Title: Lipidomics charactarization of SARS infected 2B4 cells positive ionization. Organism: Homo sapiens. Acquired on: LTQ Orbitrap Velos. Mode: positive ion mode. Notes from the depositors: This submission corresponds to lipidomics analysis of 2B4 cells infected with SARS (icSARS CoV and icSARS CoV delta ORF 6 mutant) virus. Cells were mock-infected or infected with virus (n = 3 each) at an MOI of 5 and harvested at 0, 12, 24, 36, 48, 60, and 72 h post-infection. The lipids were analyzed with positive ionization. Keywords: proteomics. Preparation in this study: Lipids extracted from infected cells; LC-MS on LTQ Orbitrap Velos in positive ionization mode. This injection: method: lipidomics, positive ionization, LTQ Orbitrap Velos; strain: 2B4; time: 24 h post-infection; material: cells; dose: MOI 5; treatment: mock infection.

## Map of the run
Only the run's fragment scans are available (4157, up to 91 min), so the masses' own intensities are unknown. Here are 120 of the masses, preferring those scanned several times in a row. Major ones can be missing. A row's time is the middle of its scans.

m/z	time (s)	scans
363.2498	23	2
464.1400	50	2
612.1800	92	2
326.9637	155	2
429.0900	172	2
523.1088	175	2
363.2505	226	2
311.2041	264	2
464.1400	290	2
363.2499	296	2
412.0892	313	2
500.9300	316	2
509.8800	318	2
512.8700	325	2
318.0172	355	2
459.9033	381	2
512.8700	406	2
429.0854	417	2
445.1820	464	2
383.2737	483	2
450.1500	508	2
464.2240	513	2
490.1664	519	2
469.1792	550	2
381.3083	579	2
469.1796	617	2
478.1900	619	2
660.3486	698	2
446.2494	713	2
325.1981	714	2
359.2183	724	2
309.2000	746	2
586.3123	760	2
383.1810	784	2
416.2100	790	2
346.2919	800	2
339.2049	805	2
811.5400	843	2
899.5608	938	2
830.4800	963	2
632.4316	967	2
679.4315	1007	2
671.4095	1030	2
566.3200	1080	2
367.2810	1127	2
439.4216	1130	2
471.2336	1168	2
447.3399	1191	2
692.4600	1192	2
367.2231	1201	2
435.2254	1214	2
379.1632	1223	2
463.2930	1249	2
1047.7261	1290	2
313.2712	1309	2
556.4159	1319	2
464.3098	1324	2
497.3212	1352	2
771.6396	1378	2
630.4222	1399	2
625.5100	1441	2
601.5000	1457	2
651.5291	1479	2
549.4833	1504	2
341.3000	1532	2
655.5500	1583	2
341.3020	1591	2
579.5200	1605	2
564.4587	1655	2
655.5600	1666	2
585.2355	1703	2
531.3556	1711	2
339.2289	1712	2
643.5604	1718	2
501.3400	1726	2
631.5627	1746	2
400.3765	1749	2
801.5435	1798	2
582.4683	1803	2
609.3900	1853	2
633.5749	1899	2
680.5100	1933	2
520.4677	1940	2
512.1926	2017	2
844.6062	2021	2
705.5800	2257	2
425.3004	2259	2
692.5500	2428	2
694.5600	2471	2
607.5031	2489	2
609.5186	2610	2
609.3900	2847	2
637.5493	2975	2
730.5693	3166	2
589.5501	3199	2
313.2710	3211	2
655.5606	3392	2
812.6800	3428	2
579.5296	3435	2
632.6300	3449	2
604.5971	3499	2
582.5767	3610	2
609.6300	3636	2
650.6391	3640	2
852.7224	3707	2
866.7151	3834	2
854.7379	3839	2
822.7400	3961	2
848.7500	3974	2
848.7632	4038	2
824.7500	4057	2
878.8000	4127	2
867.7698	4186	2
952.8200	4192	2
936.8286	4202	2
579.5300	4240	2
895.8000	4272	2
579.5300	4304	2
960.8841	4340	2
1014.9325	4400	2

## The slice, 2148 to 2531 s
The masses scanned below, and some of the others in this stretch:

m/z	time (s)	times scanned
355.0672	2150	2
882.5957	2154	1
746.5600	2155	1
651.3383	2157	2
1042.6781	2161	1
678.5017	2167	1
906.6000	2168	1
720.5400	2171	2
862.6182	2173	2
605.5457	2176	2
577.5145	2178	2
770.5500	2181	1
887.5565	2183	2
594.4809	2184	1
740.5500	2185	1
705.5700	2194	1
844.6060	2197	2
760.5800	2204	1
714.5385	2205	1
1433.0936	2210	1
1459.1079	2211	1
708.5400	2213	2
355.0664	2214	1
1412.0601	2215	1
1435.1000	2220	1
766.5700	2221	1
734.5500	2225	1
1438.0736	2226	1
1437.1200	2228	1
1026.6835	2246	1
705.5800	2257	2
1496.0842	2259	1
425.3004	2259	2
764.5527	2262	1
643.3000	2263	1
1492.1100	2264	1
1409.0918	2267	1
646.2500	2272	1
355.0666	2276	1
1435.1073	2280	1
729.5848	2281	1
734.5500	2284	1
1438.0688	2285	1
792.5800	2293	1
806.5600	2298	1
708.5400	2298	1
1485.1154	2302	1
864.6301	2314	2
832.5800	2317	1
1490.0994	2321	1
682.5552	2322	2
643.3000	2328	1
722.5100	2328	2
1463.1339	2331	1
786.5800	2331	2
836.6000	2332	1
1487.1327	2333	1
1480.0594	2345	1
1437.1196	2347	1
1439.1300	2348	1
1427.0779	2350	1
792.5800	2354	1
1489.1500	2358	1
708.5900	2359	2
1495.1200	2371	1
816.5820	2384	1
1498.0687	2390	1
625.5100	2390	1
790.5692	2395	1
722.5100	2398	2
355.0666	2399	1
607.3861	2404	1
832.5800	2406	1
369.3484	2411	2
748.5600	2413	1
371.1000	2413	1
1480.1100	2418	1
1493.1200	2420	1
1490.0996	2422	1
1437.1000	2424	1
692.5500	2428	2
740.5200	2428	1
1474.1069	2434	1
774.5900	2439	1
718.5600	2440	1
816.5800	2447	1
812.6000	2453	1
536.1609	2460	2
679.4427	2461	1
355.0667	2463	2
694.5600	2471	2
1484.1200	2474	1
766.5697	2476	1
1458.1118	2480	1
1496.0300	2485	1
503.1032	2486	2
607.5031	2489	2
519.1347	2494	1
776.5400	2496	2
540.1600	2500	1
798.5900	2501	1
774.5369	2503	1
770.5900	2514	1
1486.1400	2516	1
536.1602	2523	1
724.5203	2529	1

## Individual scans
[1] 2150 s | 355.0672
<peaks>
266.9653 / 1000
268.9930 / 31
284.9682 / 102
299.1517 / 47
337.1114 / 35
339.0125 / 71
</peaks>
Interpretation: Likely inorganic or metal-containing ion. Confidence 0.80.

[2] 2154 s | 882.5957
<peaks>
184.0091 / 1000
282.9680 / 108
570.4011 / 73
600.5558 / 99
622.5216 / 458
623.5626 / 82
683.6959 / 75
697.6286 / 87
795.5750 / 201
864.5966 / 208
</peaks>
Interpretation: Tentative composition C52H85NO8P+. A better scan would help confirm this.

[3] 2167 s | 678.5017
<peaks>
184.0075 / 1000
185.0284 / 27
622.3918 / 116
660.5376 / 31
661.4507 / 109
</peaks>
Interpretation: Composition C36H73NO8P+; not identified further.

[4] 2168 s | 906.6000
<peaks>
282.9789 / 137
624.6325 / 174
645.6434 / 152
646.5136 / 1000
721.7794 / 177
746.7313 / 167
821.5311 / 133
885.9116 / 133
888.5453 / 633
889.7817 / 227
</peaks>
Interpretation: Tentative composition C47H89NO13P+.

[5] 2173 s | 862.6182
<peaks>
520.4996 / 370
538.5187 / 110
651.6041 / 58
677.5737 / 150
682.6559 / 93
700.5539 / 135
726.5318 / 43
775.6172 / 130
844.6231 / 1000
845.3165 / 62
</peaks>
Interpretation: Tentative composition C46H88NO13+. Much of the strong signal is not assigned to this ion.

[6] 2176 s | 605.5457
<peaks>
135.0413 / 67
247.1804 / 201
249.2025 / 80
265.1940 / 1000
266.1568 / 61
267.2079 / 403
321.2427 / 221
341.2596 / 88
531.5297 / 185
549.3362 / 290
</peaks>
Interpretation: Tentative composition C39H73O4+.
Peak formulas, by exact mass: m/z 265.1940 C20H25+ | m/z 267.2079 C20H27+

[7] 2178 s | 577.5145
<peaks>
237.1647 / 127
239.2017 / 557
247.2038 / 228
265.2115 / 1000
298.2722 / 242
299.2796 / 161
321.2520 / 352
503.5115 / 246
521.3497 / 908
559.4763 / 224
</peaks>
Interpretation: Tentative composition C37H69O4+. A better scan would help confirm this.

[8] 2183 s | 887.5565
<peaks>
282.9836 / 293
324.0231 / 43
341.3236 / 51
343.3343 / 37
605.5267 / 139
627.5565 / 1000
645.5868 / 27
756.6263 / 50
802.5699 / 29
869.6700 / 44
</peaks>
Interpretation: Likely formula C45H85O13P ([M+Na]+, ion C45H85NaO13P+). Confidence 0.93. Likely class: Glycerophospholipids. A better scan would help confirm this.
Peak formulas, by exact mass: m/z 605.5267 C42H69O2+

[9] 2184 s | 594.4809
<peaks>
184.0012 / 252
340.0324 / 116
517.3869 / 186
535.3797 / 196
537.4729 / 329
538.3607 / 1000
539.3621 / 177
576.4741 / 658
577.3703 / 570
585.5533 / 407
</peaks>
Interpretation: Composition C32H69NO6P+; not identified further. A better scan would help confirm this.

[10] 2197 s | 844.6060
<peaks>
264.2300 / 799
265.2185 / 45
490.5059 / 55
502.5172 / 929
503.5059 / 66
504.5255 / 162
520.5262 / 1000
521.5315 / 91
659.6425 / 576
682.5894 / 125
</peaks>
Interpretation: Composition C46H86NO12+; not identified further. A better scan would help confirm this.

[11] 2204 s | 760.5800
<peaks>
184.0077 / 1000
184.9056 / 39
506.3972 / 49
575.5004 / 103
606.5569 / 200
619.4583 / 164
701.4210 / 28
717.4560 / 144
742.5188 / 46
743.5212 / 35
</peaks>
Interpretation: Tentative composition C42H83NO8P+.

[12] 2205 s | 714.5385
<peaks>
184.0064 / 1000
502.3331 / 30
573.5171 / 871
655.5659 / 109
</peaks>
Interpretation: Tentative composition C40H77NO7P+. Confidence 0.58.
Peak formulas, by exact mass: m/z 573.5171 C38H69O3+

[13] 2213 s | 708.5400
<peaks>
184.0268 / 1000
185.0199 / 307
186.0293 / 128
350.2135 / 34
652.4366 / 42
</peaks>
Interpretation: Tentative formulas, best first: C38H80NO6P2+, score 0.23.

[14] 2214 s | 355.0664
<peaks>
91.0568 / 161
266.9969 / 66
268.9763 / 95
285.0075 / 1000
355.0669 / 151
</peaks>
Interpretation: Likely siloxane background ion. Confidence 0.95.

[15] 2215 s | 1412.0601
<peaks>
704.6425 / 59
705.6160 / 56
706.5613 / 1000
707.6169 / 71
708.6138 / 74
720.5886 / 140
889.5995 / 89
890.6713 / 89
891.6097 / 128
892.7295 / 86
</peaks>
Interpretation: Tentative composition C76H153N2O16P2+. Another ion of the same compound would help confirm this. Much of the strong signal is not assigned to this ion.

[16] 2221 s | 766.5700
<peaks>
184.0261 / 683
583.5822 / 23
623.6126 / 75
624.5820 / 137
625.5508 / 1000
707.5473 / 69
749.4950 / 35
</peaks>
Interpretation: Tentative composition C44H81NO7P+. A better scan would help confirm this. Confidence 0.69.
Peak formulas, by exact mass: m/z 184.0261 C8H9O3P+• | m/z 625.5508 C42H73O3+

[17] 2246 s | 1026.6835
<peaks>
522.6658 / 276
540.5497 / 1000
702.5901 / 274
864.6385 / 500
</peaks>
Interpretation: Tentative composition C52H100NO18+. A better scan would help confirm this. Much of the strong signal is not assigned to this ion.

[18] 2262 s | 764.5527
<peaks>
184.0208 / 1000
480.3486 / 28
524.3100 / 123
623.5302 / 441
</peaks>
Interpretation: Tentative composition C44H79NO7P+. A better scan would help confirm this. Much of the strong signal is not assigned to this ion.

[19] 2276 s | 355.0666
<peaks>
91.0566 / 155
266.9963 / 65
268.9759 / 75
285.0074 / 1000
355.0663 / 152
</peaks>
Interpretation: Likely siloxane background ion. Confidence 0.95.

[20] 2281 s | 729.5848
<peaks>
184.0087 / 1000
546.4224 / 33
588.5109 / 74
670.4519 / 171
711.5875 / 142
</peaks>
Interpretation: Tentative composition C41H82N2O6P+. A better scan would help confirm this.

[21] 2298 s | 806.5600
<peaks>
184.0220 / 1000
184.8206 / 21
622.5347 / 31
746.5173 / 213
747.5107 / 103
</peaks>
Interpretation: Likely formula C46H80NO8P ([M+H]+, ion C46H81NO8P+). Confidence 0.77.
Peak formulas, by exact mass: m/z 184.0220 C7H6NO5+ | m/z 746.5173 C44H75O7P+• | m/z 747.5107 C43H74NO7P+•

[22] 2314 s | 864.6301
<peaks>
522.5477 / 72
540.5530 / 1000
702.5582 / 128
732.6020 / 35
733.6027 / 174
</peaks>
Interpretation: Composition C46H90NO13+; not identified further. A better scan would help confirm this.

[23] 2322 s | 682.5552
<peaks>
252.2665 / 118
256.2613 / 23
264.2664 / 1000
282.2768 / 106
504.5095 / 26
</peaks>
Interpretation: Likely the lipid HexCer 34:1;O2 (C40H77NO8, [M+H-H2O]+). Confidence 0.81.
Peak formulas, by exact mass: m/z 252.2665 C17H34N+ | m/z 264.2664 C18H34N+ | m/z 282.2768 C18H36NO+

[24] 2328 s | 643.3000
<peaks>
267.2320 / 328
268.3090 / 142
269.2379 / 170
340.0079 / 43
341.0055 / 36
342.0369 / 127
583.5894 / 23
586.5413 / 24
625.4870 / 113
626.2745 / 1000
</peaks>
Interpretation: Mass differences fit NH3 to 626.2745.

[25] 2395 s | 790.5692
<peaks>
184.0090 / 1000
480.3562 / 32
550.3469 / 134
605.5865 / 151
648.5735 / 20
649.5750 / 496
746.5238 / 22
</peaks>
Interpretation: Tentative composition C46H81NO7P+. A better scan would help confirm this.

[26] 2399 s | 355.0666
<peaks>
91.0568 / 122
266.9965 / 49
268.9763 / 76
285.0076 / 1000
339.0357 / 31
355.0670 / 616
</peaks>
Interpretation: Likely siloxane background ion. Confidence 0.95.

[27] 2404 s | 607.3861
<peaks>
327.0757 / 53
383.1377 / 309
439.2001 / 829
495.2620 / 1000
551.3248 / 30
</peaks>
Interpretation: Likely formula C38H55O4P ([M+H]+, ion C38H56O4P+). Confidence 0.87.
Peak formulas, by exact mass: m/z 327.0757 C18H16O4P+ | m/z 383.1377 C22H24O4P+ | m/z 439.2001 C26H32O4P+ | m/z 495.2620 C30H40O4P+
Structure candidates for C38H55O4P [M+H]+, most likely first: CC(C)(C)c1ccc(OP(=O)(Oc2ccc(C(C)(C)C)cc2C(C)(C)C)Oc2ccc(C(C)(C)C)cc2C(C)(C)C)cc1 (in silico), p=0.16 | (2-tert-butylphenyl) bis(2,4-ditert-butylphenyl) phosphate, CC(C)(C)c1ccc(OP(=O)(Oc2ccccc2C(C)(C)C)Oc2ccc(C(C)(C)C)cc2C(C)(C)C)c(C(C)(C)C)c1, p=0.04 | none of these, p=0.80

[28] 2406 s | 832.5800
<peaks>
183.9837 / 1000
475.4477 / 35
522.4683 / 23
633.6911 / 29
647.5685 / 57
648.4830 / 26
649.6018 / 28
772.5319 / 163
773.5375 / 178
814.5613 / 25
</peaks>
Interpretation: Tentative composition C46H84NNaO8P+. Another ion of the same compound would help confirm this.

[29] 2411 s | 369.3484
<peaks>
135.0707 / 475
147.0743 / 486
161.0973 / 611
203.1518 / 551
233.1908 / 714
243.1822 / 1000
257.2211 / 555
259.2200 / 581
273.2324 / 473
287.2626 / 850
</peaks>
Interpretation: Composition C27H45+; not identified further. A better scan would help confirm this. Much of the strong signal is not assigned to this ion.

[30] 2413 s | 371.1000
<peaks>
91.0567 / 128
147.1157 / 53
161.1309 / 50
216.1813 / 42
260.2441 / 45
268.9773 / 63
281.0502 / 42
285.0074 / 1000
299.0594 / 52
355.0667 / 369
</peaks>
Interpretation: Likely siloxane background ion. Confidence 0.95.

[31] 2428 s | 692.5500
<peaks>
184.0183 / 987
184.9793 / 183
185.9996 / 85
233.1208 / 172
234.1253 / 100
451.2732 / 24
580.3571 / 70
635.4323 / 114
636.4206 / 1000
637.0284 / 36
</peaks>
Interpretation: Tentative composition C38H79NO7P+. A better scan would help confirm this. Much of the strong signal is not assigned to this ion.

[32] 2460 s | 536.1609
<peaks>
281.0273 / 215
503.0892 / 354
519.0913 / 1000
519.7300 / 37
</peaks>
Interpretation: Likely siloxane background ion. A better scan would help confirm this. Confidence 0.93.

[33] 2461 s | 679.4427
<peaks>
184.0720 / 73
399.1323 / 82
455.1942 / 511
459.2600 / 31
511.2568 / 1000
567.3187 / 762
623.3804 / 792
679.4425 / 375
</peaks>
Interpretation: Likely formula C42H63O5P ([M+H]+, ion C42H64O5P+). Confidence 0.81. Likely class: Organic phosphoric acids and derivatives.
Peak formulas, by exact mass: m/z 399.1323 C22H24O5P+ | m/z 455.1942 C26H32O5P+ | m/z 511.2568 C30H40O5P+ | m/z 567.3187 C34H48O5P+ | m/z 623.3804 C38H56O5P+ (C4H8 lost) | m/z 679.4425 C42H64O5P+ (precursor)

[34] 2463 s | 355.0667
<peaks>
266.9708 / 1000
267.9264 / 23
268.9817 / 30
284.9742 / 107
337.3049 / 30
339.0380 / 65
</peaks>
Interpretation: Likely siloxane background ion. A better scan would help confirm this. Confidence 0.93.

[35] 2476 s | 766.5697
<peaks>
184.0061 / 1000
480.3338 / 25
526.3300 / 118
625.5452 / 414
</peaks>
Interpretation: Tentatively the lipid PC 36:3 (C44H82NO8P, [M+H-H2O]+). A better scan would help confirm this. Confidence 0.68.

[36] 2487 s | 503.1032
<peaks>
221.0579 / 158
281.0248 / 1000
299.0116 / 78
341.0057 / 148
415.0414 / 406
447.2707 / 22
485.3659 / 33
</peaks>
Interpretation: Likely siloxane background ion. A better scan would help confirm this. Confidence 0.93.

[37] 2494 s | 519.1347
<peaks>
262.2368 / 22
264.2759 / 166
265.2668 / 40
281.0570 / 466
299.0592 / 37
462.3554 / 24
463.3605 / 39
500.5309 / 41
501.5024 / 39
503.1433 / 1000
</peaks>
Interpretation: Likely siloxane background ion. A better scan would help confirm this. Confidence 0.93.

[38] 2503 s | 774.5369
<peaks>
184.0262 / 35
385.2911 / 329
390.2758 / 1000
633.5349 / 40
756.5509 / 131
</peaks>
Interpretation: Composition C45H77NO7P+; not identified further. A better scan would help confirm this. Confidence 0.94.
Peak formulas, by exact mass: m/z 390.2758 C27H36NO+

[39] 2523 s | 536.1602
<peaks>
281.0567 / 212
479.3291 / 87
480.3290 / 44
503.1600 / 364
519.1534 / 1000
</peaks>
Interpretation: Likely siloxane background ion. A better scan would help confirm this. Confidence 0.93.

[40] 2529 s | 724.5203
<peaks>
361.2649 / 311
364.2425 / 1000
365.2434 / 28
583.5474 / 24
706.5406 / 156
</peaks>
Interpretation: Tentative composition C41H75NO7P+. A better scan would help confirm this.

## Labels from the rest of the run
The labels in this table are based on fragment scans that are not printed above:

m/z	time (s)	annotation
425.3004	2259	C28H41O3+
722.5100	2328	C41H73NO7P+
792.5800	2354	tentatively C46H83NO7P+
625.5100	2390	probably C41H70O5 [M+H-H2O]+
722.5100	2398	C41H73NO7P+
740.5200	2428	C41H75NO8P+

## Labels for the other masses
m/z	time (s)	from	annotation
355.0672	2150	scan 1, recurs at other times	probably an inorganic or metal-containing ion (perhaps background, or a peak's tail)
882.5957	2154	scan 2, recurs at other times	tentatively C52H85NO8P+ (perhaps background, or a peak's tail)
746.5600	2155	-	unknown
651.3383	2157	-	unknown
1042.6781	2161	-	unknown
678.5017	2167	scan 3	probably C36H73NO8P+
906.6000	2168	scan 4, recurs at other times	tentatively C47H89NO13P+ (perhaps background, or a peak's tail)
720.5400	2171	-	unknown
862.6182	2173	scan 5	tentatively C46H88NO13+ (the spectrum may be mixed)
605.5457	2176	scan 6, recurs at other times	tentatively C39H73O4+ (perhaps background, or a peak's tail)
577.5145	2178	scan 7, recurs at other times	tentatively C37H69O4+ (perhaps background, or a peak's tail)
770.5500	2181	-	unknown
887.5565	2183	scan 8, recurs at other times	probably C45H85O13P [M+Na]+ (perhaps background, or a peak's tail)
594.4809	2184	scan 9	probably C32H69NO6P+
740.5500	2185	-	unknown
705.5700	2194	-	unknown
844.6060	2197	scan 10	probably C46H86NO12+
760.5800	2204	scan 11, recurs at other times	tentatively C42H83NO8P+ (perhaps background, or a peak's tail)
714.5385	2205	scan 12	tentatively C40H77NO7P+
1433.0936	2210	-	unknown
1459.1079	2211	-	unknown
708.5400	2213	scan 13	unknown
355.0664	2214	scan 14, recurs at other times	probably a siloxane background ion (perhaps background, or a peak's tail)
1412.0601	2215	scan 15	tentatively C76H153N2O16P2+ (the spectrum may be mixed)
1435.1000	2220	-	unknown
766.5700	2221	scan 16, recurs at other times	tentatively C44H81NO7P+ (perhaps background, or a peak's tail)
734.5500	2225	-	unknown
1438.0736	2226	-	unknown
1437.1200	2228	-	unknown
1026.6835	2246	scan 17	tentatively C52H100NO18+ (the spectrum may be mixed)
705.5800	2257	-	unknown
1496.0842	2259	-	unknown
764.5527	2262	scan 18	tentatively C44H79NO7P+ (the spectrum may be mixed)
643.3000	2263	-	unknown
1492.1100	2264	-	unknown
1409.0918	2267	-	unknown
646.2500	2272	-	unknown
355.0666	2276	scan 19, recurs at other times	probably a siloxane background ion (perhaps background, or a peak's tail)
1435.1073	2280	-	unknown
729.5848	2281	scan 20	tentatively C41H82N2O6P+
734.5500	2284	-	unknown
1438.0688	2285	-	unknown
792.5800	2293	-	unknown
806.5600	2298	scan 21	probably C46H80NO8P [M+H]+
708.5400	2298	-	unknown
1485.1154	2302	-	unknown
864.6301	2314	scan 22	probably C46H90NO13+
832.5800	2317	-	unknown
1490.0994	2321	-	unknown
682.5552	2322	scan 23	likely HexCer 34:1;O2, C40H77NO8 [M+H-H2O]+
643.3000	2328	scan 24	unknown
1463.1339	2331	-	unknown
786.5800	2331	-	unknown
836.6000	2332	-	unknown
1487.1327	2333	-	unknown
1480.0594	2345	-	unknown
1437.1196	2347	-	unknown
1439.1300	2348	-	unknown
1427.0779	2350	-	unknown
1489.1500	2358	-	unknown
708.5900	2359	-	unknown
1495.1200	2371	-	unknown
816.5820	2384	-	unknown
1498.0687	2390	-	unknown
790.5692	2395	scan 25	tentatively C46H81NO7P+
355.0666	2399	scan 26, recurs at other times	probably a siloxane background ion (perhaps background, or a peak's tail)
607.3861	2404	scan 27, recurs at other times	probably C38H55O4P [M+H]+ (perhaps background, or a peak's tail)
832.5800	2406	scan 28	tentatively C46H84NNaO8P+
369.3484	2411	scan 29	probably C27H45+ (the spectrum may be mixed)
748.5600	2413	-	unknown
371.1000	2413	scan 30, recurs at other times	probably a siloxane background ion (perhaps background, or a peak's tail)
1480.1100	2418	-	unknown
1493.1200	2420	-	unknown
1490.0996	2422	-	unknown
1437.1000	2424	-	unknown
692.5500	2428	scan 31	tentatively C38H79NO7P+ (the spectrum may be mixed)
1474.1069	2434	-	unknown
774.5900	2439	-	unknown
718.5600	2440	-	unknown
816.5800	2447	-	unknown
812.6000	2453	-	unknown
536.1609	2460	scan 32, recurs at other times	probably a siloxane background ion (perhaps background, or a peak's tail)
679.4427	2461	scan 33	probably C42H63O5P [M+H]+
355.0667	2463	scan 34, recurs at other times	probably a siloxane background ion (perhaps background, or a peak's tail)
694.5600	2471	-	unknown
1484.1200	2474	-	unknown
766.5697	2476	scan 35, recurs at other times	tentatively PC 36:3, C44H82NO8P [M+H-H2O]+ (perhaps background, or a peak's tail)
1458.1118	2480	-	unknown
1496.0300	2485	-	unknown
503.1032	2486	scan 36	probably a siloxane background ion
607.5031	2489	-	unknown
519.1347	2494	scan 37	probably a siloxane background ion
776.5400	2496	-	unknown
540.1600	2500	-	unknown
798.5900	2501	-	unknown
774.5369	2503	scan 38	probably C45H77NO7P+
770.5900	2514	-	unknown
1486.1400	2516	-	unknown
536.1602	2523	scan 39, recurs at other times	probably a siloxane background ion (perhaps background, or a peak's tail)
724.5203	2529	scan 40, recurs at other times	tentatively C41H75NO7P+ (perhaps background, or a peak's tail)